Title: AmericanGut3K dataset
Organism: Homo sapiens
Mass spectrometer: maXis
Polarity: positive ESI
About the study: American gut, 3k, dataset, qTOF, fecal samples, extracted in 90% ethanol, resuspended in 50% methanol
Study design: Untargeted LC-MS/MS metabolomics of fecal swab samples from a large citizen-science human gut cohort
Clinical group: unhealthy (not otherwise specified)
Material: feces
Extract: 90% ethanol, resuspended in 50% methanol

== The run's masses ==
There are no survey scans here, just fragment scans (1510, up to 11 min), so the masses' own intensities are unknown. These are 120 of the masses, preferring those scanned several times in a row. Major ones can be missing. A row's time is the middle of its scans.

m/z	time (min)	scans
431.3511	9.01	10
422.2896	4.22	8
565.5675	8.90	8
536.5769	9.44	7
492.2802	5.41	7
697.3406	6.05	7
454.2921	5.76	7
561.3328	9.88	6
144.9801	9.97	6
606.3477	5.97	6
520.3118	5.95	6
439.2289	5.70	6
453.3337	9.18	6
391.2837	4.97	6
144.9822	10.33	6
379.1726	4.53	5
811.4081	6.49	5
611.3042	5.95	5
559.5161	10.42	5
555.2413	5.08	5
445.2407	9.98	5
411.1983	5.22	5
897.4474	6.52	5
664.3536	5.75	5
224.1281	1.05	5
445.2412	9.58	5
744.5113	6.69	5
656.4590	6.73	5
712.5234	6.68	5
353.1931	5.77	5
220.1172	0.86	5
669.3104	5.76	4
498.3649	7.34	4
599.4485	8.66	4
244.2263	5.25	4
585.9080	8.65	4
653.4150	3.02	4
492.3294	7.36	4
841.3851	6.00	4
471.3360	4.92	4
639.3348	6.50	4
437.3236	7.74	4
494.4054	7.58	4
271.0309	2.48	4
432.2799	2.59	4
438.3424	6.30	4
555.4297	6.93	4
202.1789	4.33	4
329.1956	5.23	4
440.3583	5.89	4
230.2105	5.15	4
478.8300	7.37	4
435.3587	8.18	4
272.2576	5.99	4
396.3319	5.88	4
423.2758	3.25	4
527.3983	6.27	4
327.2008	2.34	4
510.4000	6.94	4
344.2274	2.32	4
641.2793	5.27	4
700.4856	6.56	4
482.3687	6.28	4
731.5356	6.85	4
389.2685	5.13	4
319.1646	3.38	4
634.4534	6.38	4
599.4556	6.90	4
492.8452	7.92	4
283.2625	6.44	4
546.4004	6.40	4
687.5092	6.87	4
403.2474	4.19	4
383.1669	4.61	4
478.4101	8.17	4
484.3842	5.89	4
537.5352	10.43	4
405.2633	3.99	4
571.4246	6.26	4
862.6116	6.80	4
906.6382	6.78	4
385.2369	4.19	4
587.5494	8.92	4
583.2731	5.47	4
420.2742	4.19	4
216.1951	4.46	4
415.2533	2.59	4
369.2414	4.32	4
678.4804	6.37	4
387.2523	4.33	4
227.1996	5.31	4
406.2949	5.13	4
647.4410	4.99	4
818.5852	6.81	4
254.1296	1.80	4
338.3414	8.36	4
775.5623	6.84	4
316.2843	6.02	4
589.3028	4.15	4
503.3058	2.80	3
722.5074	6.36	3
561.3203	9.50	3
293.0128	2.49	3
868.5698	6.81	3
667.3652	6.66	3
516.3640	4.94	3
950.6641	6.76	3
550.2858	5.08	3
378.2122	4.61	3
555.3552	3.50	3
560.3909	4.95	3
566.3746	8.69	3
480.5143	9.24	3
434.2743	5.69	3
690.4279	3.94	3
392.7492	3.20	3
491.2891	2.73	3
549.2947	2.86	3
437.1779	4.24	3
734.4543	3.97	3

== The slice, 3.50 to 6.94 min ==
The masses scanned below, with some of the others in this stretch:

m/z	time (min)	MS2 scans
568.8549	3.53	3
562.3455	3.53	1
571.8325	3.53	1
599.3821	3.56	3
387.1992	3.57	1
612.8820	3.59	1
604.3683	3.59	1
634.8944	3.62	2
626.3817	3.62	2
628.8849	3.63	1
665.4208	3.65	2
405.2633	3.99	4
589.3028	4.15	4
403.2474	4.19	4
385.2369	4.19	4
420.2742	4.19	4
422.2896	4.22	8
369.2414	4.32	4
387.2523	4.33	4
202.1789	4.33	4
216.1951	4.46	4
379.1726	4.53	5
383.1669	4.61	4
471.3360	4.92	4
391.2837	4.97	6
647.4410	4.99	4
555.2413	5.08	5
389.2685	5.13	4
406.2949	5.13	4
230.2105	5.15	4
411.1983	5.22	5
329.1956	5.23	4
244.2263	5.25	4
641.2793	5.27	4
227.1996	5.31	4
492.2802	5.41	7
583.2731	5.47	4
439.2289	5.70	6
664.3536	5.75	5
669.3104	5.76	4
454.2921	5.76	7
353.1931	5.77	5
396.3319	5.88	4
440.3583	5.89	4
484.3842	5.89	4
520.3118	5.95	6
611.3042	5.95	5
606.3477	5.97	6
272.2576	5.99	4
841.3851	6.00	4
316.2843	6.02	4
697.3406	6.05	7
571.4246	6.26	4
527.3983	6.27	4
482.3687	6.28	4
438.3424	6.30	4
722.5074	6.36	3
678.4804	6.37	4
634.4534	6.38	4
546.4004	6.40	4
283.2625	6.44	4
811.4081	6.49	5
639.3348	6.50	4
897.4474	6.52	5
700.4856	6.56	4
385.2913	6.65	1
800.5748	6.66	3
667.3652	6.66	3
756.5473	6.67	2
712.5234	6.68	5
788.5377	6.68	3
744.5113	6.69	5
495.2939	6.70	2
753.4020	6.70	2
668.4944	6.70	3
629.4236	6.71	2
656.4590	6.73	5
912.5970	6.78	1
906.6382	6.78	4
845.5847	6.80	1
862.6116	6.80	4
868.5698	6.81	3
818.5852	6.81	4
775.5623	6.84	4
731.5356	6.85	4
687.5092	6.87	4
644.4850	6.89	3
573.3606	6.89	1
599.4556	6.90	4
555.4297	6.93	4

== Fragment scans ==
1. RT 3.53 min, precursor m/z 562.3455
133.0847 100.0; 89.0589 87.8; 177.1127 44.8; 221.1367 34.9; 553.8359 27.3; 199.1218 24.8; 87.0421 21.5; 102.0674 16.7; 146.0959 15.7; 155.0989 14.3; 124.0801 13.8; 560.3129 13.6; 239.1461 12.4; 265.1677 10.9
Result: Best ion formula, uncertain: C24H52NO13+. Estimated probability 0.54.
Peak assignments: 89.0589: C4H9O2+ | 133.0847: C6H13O3+ | 177.1127: C8H17O4+ | 221.1367: C10H21O5+ | 265.1677: C15H23NO3+•
Candidates for C24H48O13 [M+NH4]+, with the chance of each: COC(=O)CCOCCOCCOCCOCCOCCOCCOCCOCCOCCOCCO 0.18 | CCOC(=O)COCCOCCOCCOCCOCCOCCOCCOCCOCCOCCO (in silico) 0.05 | not listed 0.77

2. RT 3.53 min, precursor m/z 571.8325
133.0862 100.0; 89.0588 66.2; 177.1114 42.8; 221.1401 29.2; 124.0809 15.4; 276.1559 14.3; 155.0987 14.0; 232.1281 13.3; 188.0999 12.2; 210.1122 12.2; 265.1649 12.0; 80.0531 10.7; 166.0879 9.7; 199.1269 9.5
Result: Small ions: 133.0862 C6H13O3+, 89.0588 C4H9O2+. Possible markers: 133.0862 (polyethylene glycol unit), 89.0588 (polyethylene glycol unit).

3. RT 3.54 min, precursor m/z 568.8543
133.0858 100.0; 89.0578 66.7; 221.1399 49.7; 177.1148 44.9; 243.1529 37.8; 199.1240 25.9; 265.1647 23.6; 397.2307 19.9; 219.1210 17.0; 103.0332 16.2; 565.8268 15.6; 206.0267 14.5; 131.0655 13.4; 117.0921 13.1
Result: No annotation.

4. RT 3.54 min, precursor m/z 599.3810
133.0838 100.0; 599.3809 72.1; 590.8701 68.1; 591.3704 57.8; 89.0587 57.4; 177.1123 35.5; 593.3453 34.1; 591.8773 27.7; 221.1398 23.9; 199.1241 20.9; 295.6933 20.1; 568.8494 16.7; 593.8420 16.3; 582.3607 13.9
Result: Small ions: 89.0587 C4H9O2+. Possible markers: 89.0587 (polyethylene glycol unit).

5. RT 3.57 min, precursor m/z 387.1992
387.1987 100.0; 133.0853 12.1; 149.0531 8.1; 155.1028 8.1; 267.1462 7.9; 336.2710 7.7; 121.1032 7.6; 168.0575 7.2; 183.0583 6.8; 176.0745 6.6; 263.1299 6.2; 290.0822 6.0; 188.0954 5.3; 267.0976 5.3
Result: Composition C17H32NaO8+; not identified further. This ion alone may not settle the call.

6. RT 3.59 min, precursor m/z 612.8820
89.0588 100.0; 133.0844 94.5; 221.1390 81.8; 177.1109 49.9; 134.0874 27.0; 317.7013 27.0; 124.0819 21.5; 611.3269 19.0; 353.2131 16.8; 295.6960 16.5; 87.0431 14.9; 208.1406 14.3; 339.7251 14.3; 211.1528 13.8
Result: Small ions: 89.0588 C4H9O2+, 87.0431 C4H7O2+. Possible markers: 89.0588 (polyethylene glycol unit).

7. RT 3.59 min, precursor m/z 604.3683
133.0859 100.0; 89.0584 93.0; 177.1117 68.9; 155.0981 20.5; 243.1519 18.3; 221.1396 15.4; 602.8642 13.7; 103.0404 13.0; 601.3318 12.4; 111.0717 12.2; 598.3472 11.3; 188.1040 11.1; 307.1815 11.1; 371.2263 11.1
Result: Best ion formula, uncertain: C30H54NO11+. This scan alone may not settle the call. Estimated probability 0.84.
Peak assignments: 103.0404: C7H5N+• | 133.0859: C6H13O3+ | 177.1117: C8H17O4+ | 221.1396: C13H19NO2+• | 371.2263: C16H35O9+

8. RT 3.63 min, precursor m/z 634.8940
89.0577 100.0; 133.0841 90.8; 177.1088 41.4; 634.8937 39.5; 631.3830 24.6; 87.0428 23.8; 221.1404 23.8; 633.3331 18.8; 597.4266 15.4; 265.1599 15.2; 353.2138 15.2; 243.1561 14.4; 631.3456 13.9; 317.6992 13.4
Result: Small ions: 87.0428 C4H7O2+.

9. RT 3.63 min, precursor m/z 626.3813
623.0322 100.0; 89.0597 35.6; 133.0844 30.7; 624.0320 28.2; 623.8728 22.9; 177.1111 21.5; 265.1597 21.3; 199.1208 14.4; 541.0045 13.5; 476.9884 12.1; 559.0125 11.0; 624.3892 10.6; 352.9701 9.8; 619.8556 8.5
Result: Small ions: 89.0597 C4H9O2+. Possible markers: 89.0597 (polyethylene glycol unit).

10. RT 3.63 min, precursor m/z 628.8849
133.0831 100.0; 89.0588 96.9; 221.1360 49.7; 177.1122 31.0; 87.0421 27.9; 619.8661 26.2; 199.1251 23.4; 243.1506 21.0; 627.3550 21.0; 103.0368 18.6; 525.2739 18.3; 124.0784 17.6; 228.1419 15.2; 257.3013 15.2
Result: Small ions: 89.0588 C4H9O2+. Possible markers: 89.0588 (polyethylene glycol unit).

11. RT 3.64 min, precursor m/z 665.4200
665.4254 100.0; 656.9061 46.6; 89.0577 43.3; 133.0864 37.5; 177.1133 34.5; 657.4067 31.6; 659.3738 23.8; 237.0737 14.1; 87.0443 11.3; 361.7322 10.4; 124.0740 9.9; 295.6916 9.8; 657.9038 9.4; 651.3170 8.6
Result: Best ion formula, uncertain: C32H66KO11+. This scan alone may not settle the call.

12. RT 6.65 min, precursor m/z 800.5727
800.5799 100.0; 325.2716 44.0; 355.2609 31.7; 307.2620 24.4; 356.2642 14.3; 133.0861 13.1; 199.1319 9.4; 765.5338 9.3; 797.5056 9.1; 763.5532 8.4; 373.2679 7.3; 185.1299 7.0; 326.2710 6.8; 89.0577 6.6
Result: Losses from the precursor: H2O + NH3 to 765.5338. Small ions: 133.0861 C6H13O3+. Possible markers: 133.0861 (polyethylene glycol unit).

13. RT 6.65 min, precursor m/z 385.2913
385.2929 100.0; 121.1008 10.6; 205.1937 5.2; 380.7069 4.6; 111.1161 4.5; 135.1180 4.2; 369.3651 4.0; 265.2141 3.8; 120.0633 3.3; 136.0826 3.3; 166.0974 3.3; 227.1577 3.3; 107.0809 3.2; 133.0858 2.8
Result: Best ion formula, uncertain: C20H42NaO5+. This ion alone may not settle the call.

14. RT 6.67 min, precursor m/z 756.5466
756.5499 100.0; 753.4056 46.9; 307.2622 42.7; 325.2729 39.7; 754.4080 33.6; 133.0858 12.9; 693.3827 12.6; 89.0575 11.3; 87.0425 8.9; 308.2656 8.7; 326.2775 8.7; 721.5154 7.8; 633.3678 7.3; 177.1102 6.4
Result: No annotation.

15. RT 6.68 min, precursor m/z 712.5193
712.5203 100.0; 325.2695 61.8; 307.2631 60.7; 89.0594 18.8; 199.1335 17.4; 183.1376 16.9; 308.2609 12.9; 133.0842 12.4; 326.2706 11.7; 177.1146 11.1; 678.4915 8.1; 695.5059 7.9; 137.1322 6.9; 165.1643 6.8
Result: Best ion formula, uncertain: C36H74NO12+. Estimated probability 0.74.
Peak assignments: 89.0594: C4H9O2+ | 137.1322: C10H17+ | 165.1643: C12H21+ | 177.1146: C11H15NO+• | 183.1376: C11H19O2+ | 199.1335: C11H19O3+ | 307.2631: C20H35O2+ | 712.5203: C36H74NO12+ (precursor)
Candidates for C36H70O12 [M+NH4]+, with the chance of each: CCCCCCC(O)CC=CCCCCCCCC(=O)OCCOCCOCCOCCOCCOCCOCCOCCOCCO (in silico) 0.16 | not listed 0.84

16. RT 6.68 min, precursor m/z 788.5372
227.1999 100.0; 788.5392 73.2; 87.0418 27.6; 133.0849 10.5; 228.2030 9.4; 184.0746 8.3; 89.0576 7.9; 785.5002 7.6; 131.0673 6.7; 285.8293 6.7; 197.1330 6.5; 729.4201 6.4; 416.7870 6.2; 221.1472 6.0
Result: [M+NH4]+ of C38H74O15; a weak lead is CCCCCCCCCCCC(=O)OCCOCCOCCOCCOCCOCCOCCOCCOCCOCCOCCOCCOC(C)=O or something close to it. Estimated probability 0.66. Class: Fatty Acyls. This scan alone may not settle the call.
Peak assignments: 133.0849: C6H13O3+ | 197.1330: C15H17+ | 227.1999: C14H27O2+ | 788.5392: C38H78NO15+ (precursor)

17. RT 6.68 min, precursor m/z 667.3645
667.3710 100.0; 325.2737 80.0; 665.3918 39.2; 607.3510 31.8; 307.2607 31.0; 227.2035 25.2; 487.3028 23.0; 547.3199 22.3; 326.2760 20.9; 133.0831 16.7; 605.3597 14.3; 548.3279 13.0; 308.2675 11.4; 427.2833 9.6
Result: Losses from the precursor: C6H12O6 to 487.3028.

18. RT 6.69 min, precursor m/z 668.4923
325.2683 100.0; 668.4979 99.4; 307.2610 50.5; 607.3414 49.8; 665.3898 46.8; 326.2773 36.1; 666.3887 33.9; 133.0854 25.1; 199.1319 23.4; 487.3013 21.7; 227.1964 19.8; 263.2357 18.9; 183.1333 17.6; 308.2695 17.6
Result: Best ion formula, uncertain: C34H70NO11+. The call may need more than this one scan.

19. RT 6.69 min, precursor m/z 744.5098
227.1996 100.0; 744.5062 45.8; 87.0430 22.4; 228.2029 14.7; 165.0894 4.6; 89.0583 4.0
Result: Best ion formula, uncertain: C36H74NO14+. This scan alone may not settle the call. Estimated probability 0.81.
Peak assignments: 87.0430: C4H7O2+ | 227.1996: C14H27O2+ | 744.5062: C36H74NO14+ (precursor)

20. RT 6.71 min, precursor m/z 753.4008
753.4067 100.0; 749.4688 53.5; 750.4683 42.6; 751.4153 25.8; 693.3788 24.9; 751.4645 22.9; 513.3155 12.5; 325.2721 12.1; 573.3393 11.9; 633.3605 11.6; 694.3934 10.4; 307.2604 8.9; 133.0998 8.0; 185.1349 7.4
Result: Losses from the precursor: C2H4O2 to 693.3788, C6H12O6 to 573.3393.

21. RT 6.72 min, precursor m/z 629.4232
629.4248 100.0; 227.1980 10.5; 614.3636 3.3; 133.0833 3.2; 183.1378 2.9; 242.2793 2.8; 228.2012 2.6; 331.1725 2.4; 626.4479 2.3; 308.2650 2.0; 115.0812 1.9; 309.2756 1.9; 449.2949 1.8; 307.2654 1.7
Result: Best ion formula, uncertain: C34H61O10+. This scan alone may not settle the call.

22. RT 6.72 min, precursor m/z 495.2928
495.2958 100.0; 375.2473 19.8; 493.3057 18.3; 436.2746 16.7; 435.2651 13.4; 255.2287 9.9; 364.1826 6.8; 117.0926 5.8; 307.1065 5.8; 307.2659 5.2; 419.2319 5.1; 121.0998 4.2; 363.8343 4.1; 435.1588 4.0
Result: No confident match or formula.

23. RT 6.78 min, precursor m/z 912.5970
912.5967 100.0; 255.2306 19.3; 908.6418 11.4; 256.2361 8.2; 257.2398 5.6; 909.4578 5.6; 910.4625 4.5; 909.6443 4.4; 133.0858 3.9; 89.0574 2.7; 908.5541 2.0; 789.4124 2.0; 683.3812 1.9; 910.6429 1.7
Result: Best ion formula, uncertain: C49H87NO12P+. This scan alone may not settle the call.

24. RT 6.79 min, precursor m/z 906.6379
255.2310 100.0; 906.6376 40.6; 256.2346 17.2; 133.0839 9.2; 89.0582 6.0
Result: [M+NH4]+ of C44H88O17; probably CCCCCCCCCCCCCC(=O)OCCOCCOCCOCCOCCOCCOCCOCCOCCOCCOCCOCCOCCOCCOCCO or a near isomer. Estimated probability 0.78.
Peak assignments: 255.2310: C16H31O2+ | 906.6376: C44H92NO17+ (precursor)

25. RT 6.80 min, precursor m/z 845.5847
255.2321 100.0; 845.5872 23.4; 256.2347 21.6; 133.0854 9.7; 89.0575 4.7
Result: [M+H]+ of C42H84O16; a weak lead is CCCCCCCCCCCCCC(=O)OCCOCCOCCOCCOCCOCCOCCOCCOCCOCCOCCOCCOCCOCCO or something close to it. Estimated probability 0.61.
Peak assignments: 133.0854: C6H13O3+ | 255.2321: C16H31O2+ | 845.5872: C42H85O16+ (precursor)

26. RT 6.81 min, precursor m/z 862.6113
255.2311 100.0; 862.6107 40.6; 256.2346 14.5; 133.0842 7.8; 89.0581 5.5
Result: Elutes with scan 25, and the two masses fit one molecule, C42H84O16, as [M+H]+ there and [M+NH4]+ here. [M+NH4]+ of C42H84O16; probably CCCCCCCCCCCCCC(=O)OCCOCCOCCOCCOCCOCCOCCOCCOCCOCCOCCOCCOCCOCCO or a near isomer. Estimated probability 0.78. Class: Fatty Acyls.
Peak assignments: 255.2311: C16H31O2+ | 862.6107: C42H88NO16+ (precursor)

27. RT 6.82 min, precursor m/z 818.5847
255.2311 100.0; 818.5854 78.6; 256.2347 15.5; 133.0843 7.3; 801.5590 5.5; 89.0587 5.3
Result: [M+NH4]+ of C40H80O15; probably CCCCCCCCCCCCCC(=O)OCCOCCOCCOCCOCCOCCOCCOCCOCCOCCOCCOCCOCCO or a near isomer. Estimated probability 0.78. Class: Fatty Acyls.
Peak assignments: 89.0587: C4H9O2+ | 255.2311: C16H31O2+ | 801.5590: C40H81O15+ (loss of NH3) | 818.5854: C40H84NO15+ (precursor)

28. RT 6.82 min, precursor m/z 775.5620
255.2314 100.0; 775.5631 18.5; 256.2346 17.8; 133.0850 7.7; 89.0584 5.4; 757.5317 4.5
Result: Best ion formula, uncertain: C39H81O14+. What was isolated is the M+2 isotope of that ion. Estimated probability 0.61.

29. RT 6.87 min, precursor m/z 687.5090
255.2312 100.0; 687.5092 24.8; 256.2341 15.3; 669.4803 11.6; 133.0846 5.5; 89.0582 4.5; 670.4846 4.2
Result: Best ion formula, uncertain: C35H73O12+. Estimated probability 0.72. Class: Organooxygen compounds. What was isolated is the M+2 isotope of that ion.

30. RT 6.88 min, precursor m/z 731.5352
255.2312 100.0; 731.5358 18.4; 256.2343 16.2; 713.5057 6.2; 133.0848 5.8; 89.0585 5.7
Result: Best ion formula, uncertain: C37H77O13+. What was isolated is the M+2 isotope of that ion. Estimated probability 0.64.

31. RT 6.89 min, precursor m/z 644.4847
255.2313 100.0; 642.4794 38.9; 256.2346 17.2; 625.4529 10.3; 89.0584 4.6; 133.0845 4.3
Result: Best ion formula, uncertain: C34H71KNO7+. This ion alone may not settle the call. Estimated probability 0.73.
Peak assignments: 255.2313: C16H31O2+

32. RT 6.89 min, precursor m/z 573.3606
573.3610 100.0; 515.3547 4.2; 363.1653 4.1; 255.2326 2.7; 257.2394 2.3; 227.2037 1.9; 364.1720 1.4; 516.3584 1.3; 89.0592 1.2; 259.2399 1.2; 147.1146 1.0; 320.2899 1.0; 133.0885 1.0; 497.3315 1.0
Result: Composition C28H54NaO10+; not identified further. This scan alone may not settle the call.

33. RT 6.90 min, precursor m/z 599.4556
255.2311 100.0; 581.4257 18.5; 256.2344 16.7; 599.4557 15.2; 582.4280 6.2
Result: Best ion formula, uncertain: C31H65O10+. What was isolated is the M+2 isotope of that ion. Estimated probability 0.67.

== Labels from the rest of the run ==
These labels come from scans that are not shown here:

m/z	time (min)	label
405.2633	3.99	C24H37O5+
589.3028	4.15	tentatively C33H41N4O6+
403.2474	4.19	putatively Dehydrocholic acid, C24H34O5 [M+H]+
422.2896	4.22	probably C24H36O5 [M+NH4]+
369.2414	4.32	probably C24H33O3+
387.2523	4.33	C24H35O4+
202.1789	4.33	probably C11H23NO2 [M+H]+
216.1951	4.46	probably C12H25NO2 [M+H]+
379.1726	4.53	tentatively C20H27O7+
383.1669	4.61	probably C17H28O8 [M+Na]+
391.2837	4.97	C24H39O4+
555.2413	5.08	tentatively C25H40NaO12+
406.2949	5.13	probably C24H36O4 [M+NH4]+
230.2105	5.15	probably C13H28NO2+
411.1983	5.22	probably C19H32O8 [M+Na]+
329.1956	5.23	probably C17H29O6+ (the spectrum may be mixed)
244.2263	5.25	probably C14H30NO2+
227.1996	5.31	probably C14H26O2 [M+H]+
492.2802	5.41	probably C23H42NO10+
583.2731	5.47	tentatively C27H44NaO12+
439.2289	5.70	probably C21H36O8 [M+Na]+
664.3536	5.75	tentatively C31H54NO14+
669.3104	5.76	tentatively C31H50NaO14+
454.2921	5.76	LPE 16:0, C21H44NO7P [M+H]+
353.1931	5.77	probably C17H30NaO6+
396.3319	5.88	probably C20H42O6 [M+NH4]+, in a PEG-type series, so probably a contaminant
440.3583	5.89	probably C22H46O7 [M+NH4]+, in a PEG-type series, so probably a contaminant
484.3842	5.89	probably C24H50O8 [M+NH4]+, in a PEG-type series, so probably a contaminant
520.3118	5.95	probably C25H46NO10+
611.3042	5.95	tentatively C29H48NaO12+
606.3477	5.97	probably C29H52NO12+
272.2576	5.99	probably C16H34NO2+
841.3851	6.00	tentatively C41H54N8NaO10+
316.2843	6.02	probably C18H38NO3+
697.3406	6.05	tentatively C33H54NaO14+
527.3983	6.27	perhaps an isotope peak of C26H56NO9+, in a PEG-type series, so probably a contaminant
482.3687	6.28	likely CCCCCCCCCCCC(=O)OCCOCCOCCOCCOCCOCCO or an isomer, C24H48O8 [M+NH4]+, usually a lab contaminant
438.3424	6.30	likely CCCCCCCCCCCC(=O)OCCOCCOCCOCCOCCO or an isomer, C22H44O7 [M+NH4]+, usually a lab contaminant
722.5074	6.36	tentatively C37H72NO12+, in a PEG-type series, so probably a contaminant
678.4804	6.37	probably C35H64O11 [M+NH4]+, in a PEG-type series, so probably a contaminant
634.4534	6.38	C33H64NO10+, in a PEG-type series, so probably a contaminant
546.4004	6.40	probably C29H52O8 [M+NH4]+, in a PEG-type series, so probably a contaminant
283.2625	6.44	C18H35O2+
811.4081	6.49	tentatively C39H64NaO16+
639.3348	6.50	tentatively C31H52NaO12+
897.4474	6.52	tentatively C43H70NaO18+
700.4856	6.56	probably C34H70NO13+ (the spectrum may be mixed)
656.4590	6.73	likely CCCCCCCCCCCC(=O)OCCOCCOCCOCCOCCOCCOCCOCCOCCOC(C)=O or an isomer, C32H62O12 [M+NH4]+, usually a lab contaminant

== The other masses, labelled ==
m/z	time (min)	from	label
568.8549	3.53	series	probably a PEG-type polymer or detergent, one of a series with steps of C2H4O
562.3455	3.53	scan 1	tentatively C24H52NO13+, in a PEG-type series, so probably a contaminant
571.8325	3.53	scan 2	not assigned
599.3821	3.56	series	probably a PEG-type polymer or detergent, one of a series with steps of C2H4O
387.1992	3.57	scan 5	probably C17H32NaO8+
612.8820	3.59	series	probably a PEG-type polymer or detergent, one of a series with steps of C2H4O
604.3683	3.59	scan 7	tentatively C30H54NO11+
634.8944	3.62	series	probably a PEG-type polymer or detergent, one of a series with steps of C2H4O
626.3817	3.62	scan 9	not assigned
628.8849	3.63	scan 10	not assigned
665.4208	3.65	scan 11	tentatively C32H66KO11+
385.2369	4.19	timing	probably [M+H-H2O]+ of the molecule that gives 403.2474 (putatively Dehydrocholic acid)
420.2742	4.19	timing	probably [M+NH4]+ of the molecule that gives 403.2474 (putatively Dehydrocholic acid)
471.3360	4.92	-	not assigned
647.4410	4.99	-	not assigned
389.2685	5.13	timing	probably [M+H]+ of the molecule that gives 406.2949 (C24H36O4)
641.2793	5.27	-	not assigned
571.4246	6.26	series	probably a PEG-type polymer or detergent, one of a series with steps of C2H4O
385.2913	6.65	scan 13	tentatively C20H42NaO5+
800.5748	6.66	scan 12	not assigned
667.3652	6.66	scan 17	not assigned
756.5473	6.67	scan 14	not assigned
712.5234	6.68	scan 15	tentatively C36H74NO12+
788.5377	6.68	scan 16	tentatively CCCCCCCCCCCC(=O)OCCOCCOCCOCCOCCOCCOCCOCCOCCOCCOCCOCCOC(C)=O or an isomer, C38H74O15 [M+NH4]+, usually a lab contaminant
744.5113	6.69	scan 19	tentatively C36H74NO14+
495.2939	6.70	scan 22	not assigned
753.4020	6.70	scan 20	not assigned
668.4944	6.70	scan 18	tentatively C34H70NO11+
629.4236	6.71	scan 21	tentatively C34H61O10+
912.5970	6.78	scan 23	tentatively C49H87NO12P+
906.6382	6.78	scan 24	likely CCCCCCCCCCCCCC(=O)OCCOCCOCCOCCOCCOCCOCCOCCOCCOCCOCCOCCOCCOCCOCCO or an isomer, C44H88O17 [M+NH4]+, usually a lab contaminant
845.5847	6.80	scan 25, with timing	probably [M+H]+ of the molecule that gives 862.6116 (C42H84O16), usually a lab contaminant
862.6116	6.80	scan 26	likely CCCCCCCCCCCCCC(=O)OCCOCCOCCOCCOCCOCCOCCOCCOCCOCCOCCOCCOCCOCCO or an isomer, C42H84O16 [M+NH4]+, usually a lab contaminant
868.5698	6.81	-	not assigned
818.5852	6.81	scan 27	likely CCCCCCCCCCCCCC(=O)OCCOCCOCCOCCOCCOCCOCCOCCOCCOCCOCCOCCOCCO or an isomer, C40H80O15 [M+NH4]+, usually a lab contaminant
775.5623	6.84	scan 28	perhaps an isotope peak of C39H81O14+
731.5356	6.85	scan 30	perhaps an isotope peak of C37H77O13+
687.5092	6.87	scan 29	perhaps an isotope peak of C35H73O12+
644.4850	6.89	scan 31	tentatively C34H71KNO7+
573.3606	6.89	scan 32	probably C28H54NaO10+
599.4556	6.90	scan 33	perhaps an isotope peak of C31H65O10+
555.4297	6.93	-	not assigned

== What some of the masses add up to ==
- At 4.19 min, 3 masses probably come from one molecule, putatively Dehydrocholic acid (C24H34O5): 403.2474 [M+H]+, 420.2742 [M+NH4]+ and 385.2369 [M+H-H2O]+.
- At 5.13 min, 2 masses probably come from one molecule, C24H36O4: 406.2949 [M+NH4]+ and 389.2685 [M+H]+.
- At 6.80 min, 2 masses probably come from one molecule, likely CCCCCCCCCCCCCC(=O)OCCOCCOCCOCCOCCOCCOCCOCCOCCOCCOCCOCCOCCOCCO or an isomer (C42H84O16), usually a lab contaminant: 862.6116 [M+NH4]+ and 845.5847 [M+H]+.